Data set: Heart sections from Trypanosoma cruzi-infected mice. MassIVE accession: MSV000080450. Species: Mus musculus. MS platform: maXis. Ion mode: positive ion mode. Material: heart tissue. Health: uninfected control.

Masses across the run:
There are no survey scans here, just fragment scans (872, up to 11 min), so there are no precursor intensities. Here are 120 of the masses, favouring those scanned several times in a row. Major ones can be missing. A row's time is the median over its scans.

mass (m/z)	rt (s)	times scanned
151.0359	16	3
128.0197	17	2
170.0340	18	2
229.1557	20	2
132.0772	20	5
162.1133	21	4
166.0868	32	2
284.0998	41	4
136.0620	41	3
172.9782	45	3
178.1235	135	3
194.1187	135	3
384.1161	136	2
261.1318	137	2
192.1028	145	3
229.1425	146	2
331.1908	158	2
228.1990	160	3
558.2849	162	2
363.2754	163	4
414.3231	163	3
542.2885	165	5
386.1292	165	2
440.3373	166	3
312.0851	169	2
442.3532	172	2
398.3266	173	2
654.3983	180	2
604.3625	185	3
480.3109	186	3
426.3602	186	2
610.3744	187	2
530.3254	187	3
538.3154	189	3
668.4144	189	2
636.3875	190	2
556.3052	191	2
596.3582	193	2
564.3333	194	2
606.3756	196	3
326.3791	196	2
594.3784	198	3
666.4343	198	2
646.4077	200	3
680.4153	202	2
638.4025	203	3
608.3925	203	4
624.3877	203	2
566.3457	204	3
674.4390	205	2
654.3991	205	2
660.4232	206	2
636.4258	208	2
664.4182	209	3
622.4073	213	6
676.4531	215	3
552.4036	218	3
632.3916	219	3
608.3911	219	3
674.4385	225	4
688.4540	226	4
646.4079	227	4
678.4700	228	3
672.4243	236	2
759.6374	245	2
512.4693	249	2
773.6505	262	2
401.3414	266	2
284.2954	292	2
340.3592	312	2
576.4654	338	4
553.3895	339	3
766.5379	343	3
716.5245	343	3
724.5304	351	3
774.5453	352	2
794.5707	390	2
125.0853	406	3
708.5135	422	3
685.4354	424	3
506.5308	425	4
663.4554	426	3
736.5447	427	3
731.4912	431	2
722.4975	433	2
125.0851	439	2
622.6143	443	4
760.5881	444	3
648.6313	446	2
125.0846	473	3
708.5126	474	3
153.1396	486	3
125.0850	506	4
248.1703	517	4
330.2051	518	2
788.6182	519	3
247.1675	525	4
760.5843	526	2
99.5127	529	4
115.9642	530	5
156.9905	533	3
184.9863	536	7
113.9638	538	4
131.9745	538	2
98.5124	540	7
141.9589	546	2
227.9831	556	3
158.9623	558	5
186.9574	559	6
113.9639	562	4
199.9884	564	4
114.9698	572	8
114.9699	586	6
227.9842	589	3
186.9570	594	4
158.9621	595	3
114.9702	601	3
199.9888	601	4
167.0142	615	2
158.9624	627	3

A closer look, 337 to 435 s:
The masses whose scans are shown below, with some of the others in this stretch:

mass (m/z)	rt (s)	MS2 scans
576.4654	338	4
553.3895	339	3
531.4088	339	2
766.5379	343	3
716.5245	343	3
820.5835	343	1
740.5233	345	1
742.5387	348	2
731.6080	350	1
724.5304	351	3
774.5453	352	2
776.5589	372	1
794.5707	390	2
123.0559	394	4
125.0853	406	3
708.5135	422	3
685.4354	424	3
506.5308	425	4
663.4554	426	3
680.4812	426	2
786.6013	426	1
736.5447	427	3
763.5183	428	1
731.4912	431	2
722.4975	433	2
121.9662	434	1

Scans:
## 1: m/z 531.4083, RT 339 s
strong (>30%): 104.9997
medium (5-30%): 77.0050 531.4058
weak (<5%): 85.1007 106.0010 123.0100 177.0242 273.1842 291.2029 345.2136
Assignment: C30H59O5S+; most likely C30H58O5S as [M+H]+. No structure assigned.
Candidates for C30H58O5S [M+H]+, with the chance of each:
  Didodecyl 3,3'-sulphinylbispropionate, CCCCCCCCCCCCOC(=O)CC[S+]([O-])CCC(=O)OCCCCCCCCCCCC (0.44)
  CCCCCCCCCCCCOC(=O)CCSCCC(=O)OCCCCCCC(O)CCCCC (0.04)
  CCCCCCCCCCCCOC(=O)CCSCC(O)C(=O)OCCCCCCCCCCCC (0.03)
  CCCCCCCCCCCCOC(=O)CCSCCC(=O)OCCCCCCCCCCCCO (in silico) (0.03)
  not listed (0.46)
Annotated peaks:
  531.4058 precursor
  104.9997 C3H5O2S+
  77.0050 C2H5OS+

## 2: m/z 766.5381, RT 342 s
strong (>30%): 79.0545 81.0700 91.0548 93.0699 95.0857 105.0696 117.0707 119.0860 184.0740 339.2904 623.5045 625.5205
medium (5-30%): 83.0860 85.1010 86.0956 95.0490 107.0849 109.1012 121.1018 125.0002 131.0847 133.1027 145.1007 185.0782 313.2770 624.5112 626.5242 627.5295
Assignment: Composition C43H77NO8P+; not identified further. Class: Glycerophospholipids.
Annotated peaks:
  625.5205 C41H69O4+
  624.5112 C37H71NO4P+
  339.2904 C21H39O3+
  145.1007 C11H13+
  133.1027 C10H13+
  131.0847 C10H11+
  121.1018 C9H13+
  119.0860 C9H11+
  117.0707 C9H9+
  109.1012 C8H13+
  107.0849 C8H11+
  105.0696 C8H9+
  95.0857 C7H11+
  95.0490 C6H7O+
  93.0699 C7H9+
  91.0548 C7H7+
  86.0956 C5H12N+
  85.1010 C6H13+
  83.0860 C6H11+
  81.0700 C6H9+
  79.0545 C6H7+

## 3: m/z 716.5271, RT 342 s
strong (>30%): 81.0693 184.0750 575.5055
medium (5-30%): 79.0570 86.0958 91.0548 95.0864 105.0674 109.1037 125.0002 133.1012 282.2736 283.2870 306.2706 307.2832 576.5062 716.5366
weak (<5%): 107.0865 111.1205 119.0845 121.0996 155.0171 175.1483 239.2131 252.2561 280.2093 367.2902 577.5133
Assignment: Composition C39H75NO8P+; not identified further. Class: Glycerophospholipids.
Annotated peaks:
  575.5055 C37H67O4+
  133.1012 C10H13+
  121.0996 C9H13+
  107.0865 C8H11+
  95.0864 C7H11+
  91.0548 C7H7+
  86.0958 C5H12N+
  81.0693 C6H9+

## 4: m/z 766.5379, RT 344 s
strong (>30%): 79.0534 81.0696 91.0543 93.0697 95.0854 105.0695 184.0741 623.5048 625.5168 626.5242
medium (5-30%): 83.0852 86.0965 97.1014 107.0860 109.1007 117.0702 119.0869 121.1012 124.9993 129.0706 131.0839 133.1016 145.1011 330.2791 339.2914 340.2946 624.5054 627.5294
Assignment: Composition C43H77NO8P+; not identified further.
Annotated peaks:
  626.5242 C37H73NO4P+
  339.2914 C21H39O3+
  330.2791 C22H36NO+
  145.1011 C11H13+
  133.1016 C10H13+
  131.0839 C10H11+
  129.0706 C10H9+
  121.1012 C9H13+
  119.0869 C9H11+
  117.0702 C9H9+
  109.1007 C8H13+
  107.0860 C8H11+
  105.0695 C8H9+
  97.1014 C7H13+
  95.0854 C7H11+
  93.0697 C7H9+
  91.0543 C7H7+
  86.0965 C5H12N+
  83.0852 C6H11+
  81.0696 C6H9+
  79.0534 C6H7+

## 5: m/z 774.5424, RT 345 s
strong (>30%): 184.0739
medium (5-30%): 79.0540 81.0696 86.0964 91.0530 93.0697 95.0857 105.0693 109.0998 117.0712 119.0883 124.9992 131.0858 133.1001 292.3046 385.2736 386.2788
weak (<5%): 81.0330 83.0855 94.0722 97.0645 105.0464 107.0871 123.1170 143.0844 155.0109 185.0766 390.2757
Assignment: Composition C45H77NO7P+; not identified further. Class: Glycerophospholipids.
Annotated peaks:
  133.1001 C10H13+
  131.0858 C10H11+
  117.0712 C9H9+
  109.0998 C8H13+
  105.0693 C8H9+
  95.0857 C7H11+
  93.0697 C7H9+
  91.0530 C7H7+
  86.0964 C5H12N+
  83.0855 C6H11+
  81.0696 C6H9+
  79.0540 C6H7+

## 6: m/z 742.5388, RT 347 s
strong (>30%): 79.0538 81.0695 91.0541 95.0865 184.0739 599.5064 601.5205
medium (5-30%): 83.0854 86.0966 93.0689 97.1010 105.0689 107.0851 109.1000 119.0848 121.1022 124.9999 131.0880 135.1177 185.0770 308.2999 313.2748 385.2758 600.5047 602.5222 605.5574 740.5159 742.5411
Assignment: Composition C41H77NO8P+; not identified further. Class: Glycerophospholipids.
Annotated peaks:
  742.5411 precursor
  601.5205 C39H69O4+
  599.5064 C39H67O4+
  385.2758 C25H37O3+
  313.2748 C19H37O3+
  135.1177 C10H15+
  121.1022 C9H13+
  119.0848 C9H11+
  109.1000 C8H13+
  107.0851 C8H11+
  105.0689 C8H9+
  97.1010 C7H13+
  95.0865 C7H11+
  93.0689 C7H9+
  91.0541 C7H7+
  86.0966 C5H12N+
  83.0854 C6H11+
  81.0695 C6H9+
  79.0538 C6H7+

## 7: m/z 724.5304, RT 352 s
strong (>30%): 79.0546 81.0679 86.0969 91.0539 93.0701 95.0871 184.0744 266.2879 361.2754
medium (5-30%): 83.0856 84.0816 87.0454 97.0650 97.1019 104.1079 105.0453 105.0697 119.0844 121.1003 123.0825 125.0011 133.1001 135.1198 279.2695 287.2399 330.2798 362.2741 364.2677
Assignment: Composition C41H75NO7P+; not identified further.
Annotated peaks:
  361.2754 C23H37O3+
  330.2798 C22H36NO+
  287.2399 C20H31O+
  279.2695 C19H35O+
  133.1001 C10H13+
  121.1003 C9H13+
  119.0844 C9H11+
  105.0697 C8H9+
  104.1079 C5H14NO+
  97.1019 C7H13+
  97.0650 C6H9O+
  95.0871 C7H11+
  93.0701 C7H9+
  91.0539 C7H7+
  87.0454 C4H7O2+
  86.0969 C5H12N+
  84.0816 C5H10N+
  83.0856 C6H11+
  79.0546 C6H7+

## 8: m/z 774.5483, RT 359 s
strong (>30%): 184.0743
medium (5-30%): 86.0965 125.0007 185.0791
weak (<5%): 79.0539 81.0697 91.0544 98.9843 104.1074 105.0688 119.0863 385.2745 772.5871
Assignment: Composition C45H77NO7P+; not identified further. Class: Glycerophospholipids.
Annotated peaks:
  105.0688 C8H9+
  86.0965 C5H12N+
  81.0697 C6H9+

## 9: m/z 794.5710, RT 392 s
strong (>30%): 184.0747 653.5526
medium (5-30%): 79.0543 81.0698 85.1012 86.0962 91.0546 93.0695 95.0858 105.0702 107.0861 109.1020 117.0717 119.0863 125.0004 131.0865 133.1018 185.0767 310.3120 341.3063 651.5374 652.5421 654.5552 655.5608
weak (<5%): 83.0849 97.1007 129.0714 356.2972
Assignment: Composition C45H81NO8P+; not identified further. Class: Glycerophospholipids.
Annotated peaks:
  653.5526 C43H73O4+
  356.2972 C24H38NO+
  341.3063 C21H41O3+
  310.3120 C20H40NO+
  133.1018 C10H13+
  131.0865 C10H11+
  129.0714 C10H9+
  119.0863 C9H11+
  117.0717 C9H9+
  109.1020 C8H13+
  107.0861 C8H11+
  105.0702 C8H9+
  97.1007 C7H13+
  95.0858 C7H11+
  93.0695 C7H9+
  91.0546 C7H7+
  86.0962 C5H12N+
  85.1012 C6H13+
  83.0849 C6H11+
  81.0698 C6H9+
  79.0543 C6H7+

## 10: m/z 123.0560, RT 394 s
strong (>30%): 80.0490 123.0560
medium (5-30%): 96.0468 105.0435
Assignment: C6H7N2O+; most likely C6H6N2O as [M+H]+. No structure assigned.
Candidates for C6H6N2O [M+H]+, with the chance of each:
  Nicotinamide, NC(=O)c1cccnc1 (0.48)
  Isonicotinamide, NC(=O)c1ccncc1 (0.16)
  6-ethenyl-1-oxidopyrimidin-1-ium, C=Cc1ccnc[n+]1[O-] (0.04)
  not listed (0.32)
Annotated peaks:
  123.0560 precursor
  105.0435 C6H5N2+
  80.0490 C5H6N+

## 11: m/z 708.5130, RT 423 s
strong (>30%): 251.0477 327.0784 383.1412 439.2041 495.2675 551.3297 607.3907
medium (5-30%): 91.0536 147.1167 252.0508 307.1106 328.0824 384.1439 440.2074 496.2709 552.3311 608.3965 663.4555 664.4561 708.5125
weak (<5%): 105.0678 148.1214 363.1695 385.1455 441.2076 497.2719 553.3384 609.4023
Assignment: Precursor loses C2H7N to 663.4555. Tentative formulas, best first: C37H75NO9P+, score 0.12. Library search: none.

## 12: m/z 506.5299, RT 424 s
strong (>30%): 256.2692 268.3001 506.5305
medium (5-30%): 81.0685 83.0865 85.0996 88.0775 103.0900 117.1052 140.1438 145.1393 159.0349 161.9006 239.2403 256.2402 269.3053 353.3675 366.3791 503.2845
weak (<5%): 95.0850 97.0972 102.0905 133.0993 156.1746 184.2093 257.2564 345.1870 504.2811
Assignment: C34H68NO+; most likely C34H67NO as [M+H]+. No structure assigned. Class: Fatty Acyls.
Candidates for C34H67NO [M+H]+, with the chance of each:
  N-[(Z)-octadec-9-enyl]hexadecanamide, CCCCCCCCC=CCCCCCCCCNC(=O)CCCCCCCCCCCCCCC (0.45)
  not listed (0.55)
Annotated peaks:
  506.5305 precursor
  268.3001 C18H38N+
  156.1746 C10H22N+
  140.1438 C9H18N+
  102.0905 C5H12NO+
  95.0850 C7H11+
  88.0775 C4H10NO+
  85.0996 C6H13+
  83.0865 C6H11+
  81.0685 C6H9+

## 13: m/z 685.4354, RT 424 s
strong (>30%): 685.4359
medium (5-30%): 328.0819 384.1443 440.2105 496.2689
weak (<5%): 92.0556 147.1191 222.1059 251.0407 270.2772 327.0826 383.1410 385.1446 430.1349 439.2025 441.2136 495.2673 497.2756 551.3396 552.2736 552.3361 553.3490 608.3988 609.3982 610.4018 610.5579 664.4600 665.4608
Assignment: Likely Tris(2,4-di-tert-butylphenyl)phosphate, CC(C)(C)c1ccc(OP(=O)(Oc2ccc(C(C)(C)C)cc2C(C)(C)C)Oc2ccc(C(C)(C)C)cc2C(C)(C)C)c(C(C)(C)C)c1 (C42H63O4P, [M+Na]+).
Candidates for C42H63O4P [M+Na]+, with the chance of each:
  Tris(2,4-di-tert-butylphenyl)phosphate, CC(C)(C)c1ccc(OP(=O)(Oc2ccc(C(C)(C)C)cc2C(C)(C)C)Oc2ccc(C(C)(C)C)cc2C(C)(C)C)c(C(C)(C)C)c1 (0.73)
  not listed (0.27)

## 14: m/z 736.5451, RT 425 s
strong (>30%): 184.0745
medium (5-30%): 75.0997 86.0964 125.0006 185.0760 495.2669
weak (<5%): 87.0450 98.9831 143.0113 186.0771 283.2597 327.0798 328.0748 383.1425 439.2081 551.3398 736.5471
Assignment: Tentatively the lipid PC 31:0;O (C39H78NO9P, [M+H]+).
Annotated peaks:
  736.5471 precursor
  495.2669 C23H44O9P+
  439.2081 C19H36O9P+
  86.0964 C5H12N+

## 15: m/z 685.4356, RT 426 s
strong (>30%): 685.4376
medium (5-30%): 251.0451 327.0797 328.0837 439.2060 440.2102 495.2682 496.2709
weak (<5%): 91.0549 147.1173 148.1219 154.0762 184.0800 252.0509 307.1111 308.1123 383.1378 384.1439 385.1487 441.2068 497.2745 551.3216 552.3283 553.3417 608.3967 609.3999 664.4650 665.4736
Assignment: Likely Tris(2,4-di-tert-butylphenyl)phosphate, CC(C)(C)c1ccc(OP(=O)(Oc2ccc(C(C)(C)C)cc2C(C)(C)C)Oc2ccc(C(C)(C)C)cc2C(C)(C)C)c(C(C)(C)C)c1 (C42H63O4P, [M+Na]+). Class: Organic phosphoric acids and derivatives. Another ion of the same compound would help confirm this.
Annotated peaks:
  685.4376 precursor
  551.3216 C32H49NaO4P+
  497.2745 C28H43NaO4P+
  439.2060 C26H32O4P+
  147.1173 C11H15+
  91.0549 C7H7+

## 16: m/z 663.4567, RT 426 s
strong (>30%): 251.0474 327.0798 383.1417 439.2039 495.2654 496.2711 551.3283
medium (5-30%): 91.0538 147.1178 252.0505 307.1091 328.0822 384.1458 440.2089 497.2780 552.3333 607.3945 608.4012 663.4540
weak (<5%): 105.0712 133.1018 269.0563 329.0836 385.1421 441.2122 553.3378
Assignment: Appears at about the same time as scan 13, and together they fit one molecule, C42H63O4P, as [M+Na]+ there and [M+H]+ here. Formula C42H63O4P, ion [M+H]+. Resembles Tris(2,4-di-tert-butylphenyl)phosphate (CC(C)(C)c1cc(C(C)(C)C)ccc1OP(=O)(Oc1ccc(C(C)(C)C)cc1C(C)(C)C)Oc1ccc(C(C)(C)C)cc1C(C)(C)C) but not peak for peak; possibly an isomer.
Annotated peaks:
  663.4540 precursor
  607.3945 C38H56O4P+
  551.3283 C34H48O4P+
  497.2780 C30H42O4P+
  495.2654 C30H40O4P+
  439.2039 C26H32O4P+
  383.1417 C22H24O4P+

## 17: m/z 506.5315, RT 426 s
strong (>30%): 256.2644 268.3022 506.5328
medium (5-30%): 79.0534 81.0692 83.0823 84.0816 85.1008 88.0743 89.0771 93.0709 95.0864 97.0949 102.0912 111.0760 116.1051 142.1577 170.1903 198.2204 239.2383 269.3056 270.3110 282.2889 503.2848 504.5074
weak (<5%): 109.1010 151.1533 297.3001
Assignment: C34H68NO+; most likely C34H67NO as [M+H]+. No structure assigned. Class: Fatty Acyls.
Candidates for C34H67NO [M+H]+, with the chance of each:
  N-[(Z)-octadec-9-enyl]hexadecanamide, CCCCCCCCC=CCCCCCCCCNC(=O)CCCCCCCCCCCCCCC (0.45)
  not listed (0.55)
Annotated peaks:
  506.5328 precursor
  268.3022 C18H38N+
  256.2644 C16H34NO+
  239.2383 C16H31O+
  198.2204 C13H28N+
  170.1903 C11H24N+
  142.1577 C9H20N+
  109.1010 C8H13+
  102.0912 C5H12NO+
  95.0864 C7H11+
  93.0709 C7H9+
  88.0743 C4H10NO+
  85.1008 C6H13+
  84.0816 C5H10N+
  81.0692 C6H9+
  79.0534 C6H7+

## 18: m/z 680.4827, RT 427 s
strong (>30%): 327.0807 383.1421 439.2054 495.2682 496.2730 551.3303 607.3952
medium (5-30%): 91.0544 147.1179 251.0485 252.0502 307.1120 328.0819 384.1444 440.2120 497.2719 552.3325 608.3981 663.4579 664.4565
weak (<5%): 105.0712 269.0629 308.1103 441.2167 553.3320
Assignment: Elutes with scan 13, and the two masses fit one molecule, C42H63O4P, as [M+Na]+ there and [M+NH4]+ here. Likely Tris(2,4-di-tert-butylphenyl)phosphate, CC(C)(C)c1ccc(OP(=O)(Oc2ccc(C(C)(C)C)cc2C(C)(C)C)Oc2ccc(C(C)(C)C)cc2C(C)(C)C)c(C(C)(C)C)c1 (C42H63O4P, [M+NH4]+).
Candidates for C42H63O4P [M+NH4]+, with the chance of each:
  Tris(2,4-di-tert-butylphenyl)phosphate, CC(C)(C)c1ccc(OP(=O)(Oc2ccc(C(C)(C)C)cc2C(C)(C)C)Oc2ccc(C(C)(C)C)cc2C(C)(C)C)c(C(C)(C)C)c1 (0.71)
  not listed (0.29)
Annotated peaks:
  663.4579 C42H64O4P+
  607.3952 C38H56O4P+
  551.3303 C34H48O4P+
  495.2682 C30H40O4P+
  439.2054 C26H32O4P+
  383.1421 C22H24O4P+
  147.1179 C11H15+
  91.0544 C7H7+

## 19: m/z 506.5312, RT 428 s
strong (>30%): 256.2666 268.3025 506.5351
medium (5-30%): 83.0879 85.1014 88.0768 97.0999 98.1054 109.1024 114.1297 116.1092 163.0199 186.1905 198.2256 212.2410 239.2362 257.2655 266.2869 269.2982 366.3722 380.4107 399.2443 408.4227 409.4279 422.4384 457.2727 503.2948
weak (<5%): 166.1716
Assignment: C34H68NO+; most likely C34H67NO as [M+H]+. No structure assigned. Class: Fatty Acyls.
Candidates, with the chance of each:
  N-[(Z)-octadec-9-enyl]hexadecanamide, CCCCCCCCC=CCCCCCCCCNC(=O)CCCCCCCCCCCCCCC as [M+H]+ (0.43)
  N-octadec-1-enylhexadecanamide, CCCCCCCCCCCCCCCCC=CNC(=O)CCCCCCCCCCCCCCC as [M+H]+ (0.04)
  N-[(2S,3R)-3-hydroxyoctadecan-2-yl]hexadecanamide, CCCCCCCCCCCCCCCC(=O)NC(C)C(O)CCCCCCCCCCCCCCC as [M+H-H2O]+ (0.03)
  not listed (0.50)
Annotated peaks:
  506.5351 precursor
  422.4384 C28H56NO+
  408.4227 C27H54NO+
  366.3722 C24H48NO+
  268.3025 C18H38N+
  266.2869 C18H36N+
  239.2362 C16H31O+
  109.1024 C8H13+
  97.0999 C7H13+
  88.0768 C4H10NO+
  85.1014 C6H13+

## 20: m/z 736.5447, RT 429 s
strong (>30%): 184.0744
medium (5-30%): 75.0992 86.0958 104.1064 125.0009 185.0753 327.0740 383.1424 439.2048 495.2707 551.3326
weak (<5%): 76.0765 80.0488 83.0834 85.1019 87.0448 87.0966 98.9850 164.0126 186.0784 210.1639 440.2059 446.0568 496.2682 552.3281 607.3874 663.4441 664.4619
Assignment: Tentatively the lipid PC 31:0;O (C39H78NO9P, [M+H]+).
Annotated peaks:
  551.3326 C27H52O9P+
  496.2682 C22H43NO9P+
  495.2707 C23H44O9P+
  439.2048 C19H36O9P+
  104.1064 C5H14NO+
  98.9850 H4O4P+
  86.0958 C5H12N+

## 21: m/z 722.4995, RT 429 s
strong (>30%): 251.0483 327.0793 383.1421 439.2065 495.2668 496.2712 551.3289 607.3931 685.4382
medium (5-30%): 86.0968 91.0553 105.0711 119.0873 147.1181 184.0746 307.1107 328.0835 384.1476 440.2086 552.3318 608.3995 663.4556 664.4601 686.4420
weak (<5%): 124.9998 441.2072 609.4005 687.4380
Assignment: Tentative composition C37H73NO10P+. This scan alone may not settle the call.

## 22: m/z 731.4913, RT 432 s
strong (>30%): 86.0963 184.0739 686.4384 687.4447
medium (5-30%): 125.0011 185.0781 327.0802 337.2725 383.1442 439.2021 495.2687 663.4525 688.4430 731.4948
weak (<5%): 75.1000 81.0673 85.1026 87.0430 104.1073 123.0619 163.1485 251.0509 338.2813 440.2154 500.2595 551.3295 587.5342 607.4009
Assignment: Precursor loses C2H7N to 686.4384. Low-mass fragments fit 86.0963 C5H12N+. No confident formula. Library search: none.

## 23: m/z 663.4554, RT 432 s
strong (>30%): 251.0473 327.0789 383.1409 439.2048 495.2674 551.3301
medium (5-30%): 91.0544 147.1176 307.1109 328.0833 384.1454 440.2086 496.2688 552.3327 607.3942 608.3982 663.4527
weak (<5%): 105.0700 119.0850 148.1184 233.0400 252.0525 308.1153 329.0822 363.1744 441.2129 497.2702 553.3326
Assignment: Elutes with scan 13, and the two masses fit one molecule, C42H63O4P, as [M+Na]+ there and [M+H]+ here. [M+H]+ of C42H63O4P. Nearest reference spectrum Tris(2,4-di-tert-butylphenyl)phosphate, O=P(Oc1ccc(C(C)(C)C)cc1C(C)(C)C)(Oc1ccc(C(C)(C)C)cc1C(C)(C)C)Oc1ccc(C(C)(C)C)cc1C(C)(C)C; the fit is partial, so an isomer is as likely. Compound class: Organic acids and derivatives > Organic phosphoric acids and derivatives.
Annotated peaks:
  663.4527 precursor
  607.3942 C38H56O4P+
  551.3301 C34H48O4P+
  495.2674 C30H40O4P+
  439.2048 C26H32O4P+
  383.1409 C22H24O4P+

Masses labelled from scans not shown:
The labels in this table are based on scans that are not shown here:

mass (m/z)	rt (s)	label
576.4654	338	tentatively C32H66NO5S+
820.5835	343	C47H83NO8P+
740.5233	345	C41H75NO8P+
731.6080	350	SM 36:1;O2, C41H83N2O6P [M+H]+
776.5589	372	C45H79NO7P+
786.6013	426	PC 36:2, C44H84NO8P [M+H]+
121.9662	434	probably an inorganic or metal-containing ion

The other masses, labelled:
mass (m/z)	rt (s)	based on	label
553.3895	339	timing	probably [M+Na]+ of the molecule that gives 531.4088 (C30H58O5S)
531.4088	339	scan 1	probably C30H58O5S [M+H]+
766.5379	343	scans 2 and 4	C43H77NO8P+
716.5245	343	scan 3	C39H75NO8P+
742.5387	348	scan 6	C41H77NO8P+
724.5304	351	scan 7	C41H75NO7P+
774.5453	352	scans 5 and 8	C45H77NO7P+
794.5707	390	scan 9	C45H81NO8P+
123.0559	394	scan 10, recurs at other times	probably C6H6N2O [M+H]+ (perhaps background, or a peak's tail)
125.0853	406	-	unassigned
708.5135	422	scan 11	unassigned
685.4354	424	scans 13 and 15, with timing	probably [M+Na]+ of the molecule that gives 680.4812 (likely Tris(2,4-di-tert-butylphenyl)phosphate), usually a lab contaminant
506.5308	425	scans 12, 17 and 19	probably C34H67NO [M+H]+
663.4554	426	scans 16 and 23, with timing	probably [M+H]+ of the molecule that gives 680.4812 (likely Tris(2,4-di-tert-butylphenyl)phosphate), usually a lab contaminant
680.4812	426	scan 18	likely Tris(2,4-di-tert-butylphenyl)phosphate, C42H63O4P [M+NH4]+, usually a lab contaminant
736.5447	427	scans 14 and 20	tentatively PC 31:0;O, C39H78NO9P [M+H]+
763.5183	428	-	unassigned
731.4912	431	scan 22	unassigned
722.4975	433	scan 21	tentatively C37H73NO10P+

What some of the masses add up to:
- At 339 s, 2 masses probably come from one molecule, C30H58O5S: 531.4088 [M+H]+ and 553.3895 [M+Na]+.
- At 426 s, 3 masses probably come from one molecule, likely Tris(2,4-di-tert-butylphenyl)phosphate (C42H63O4P), usually a lab contaminant: 680.4812 [M+NH4]+, 663.4554 [M+H]+ and 685.4354 [M+Na]+.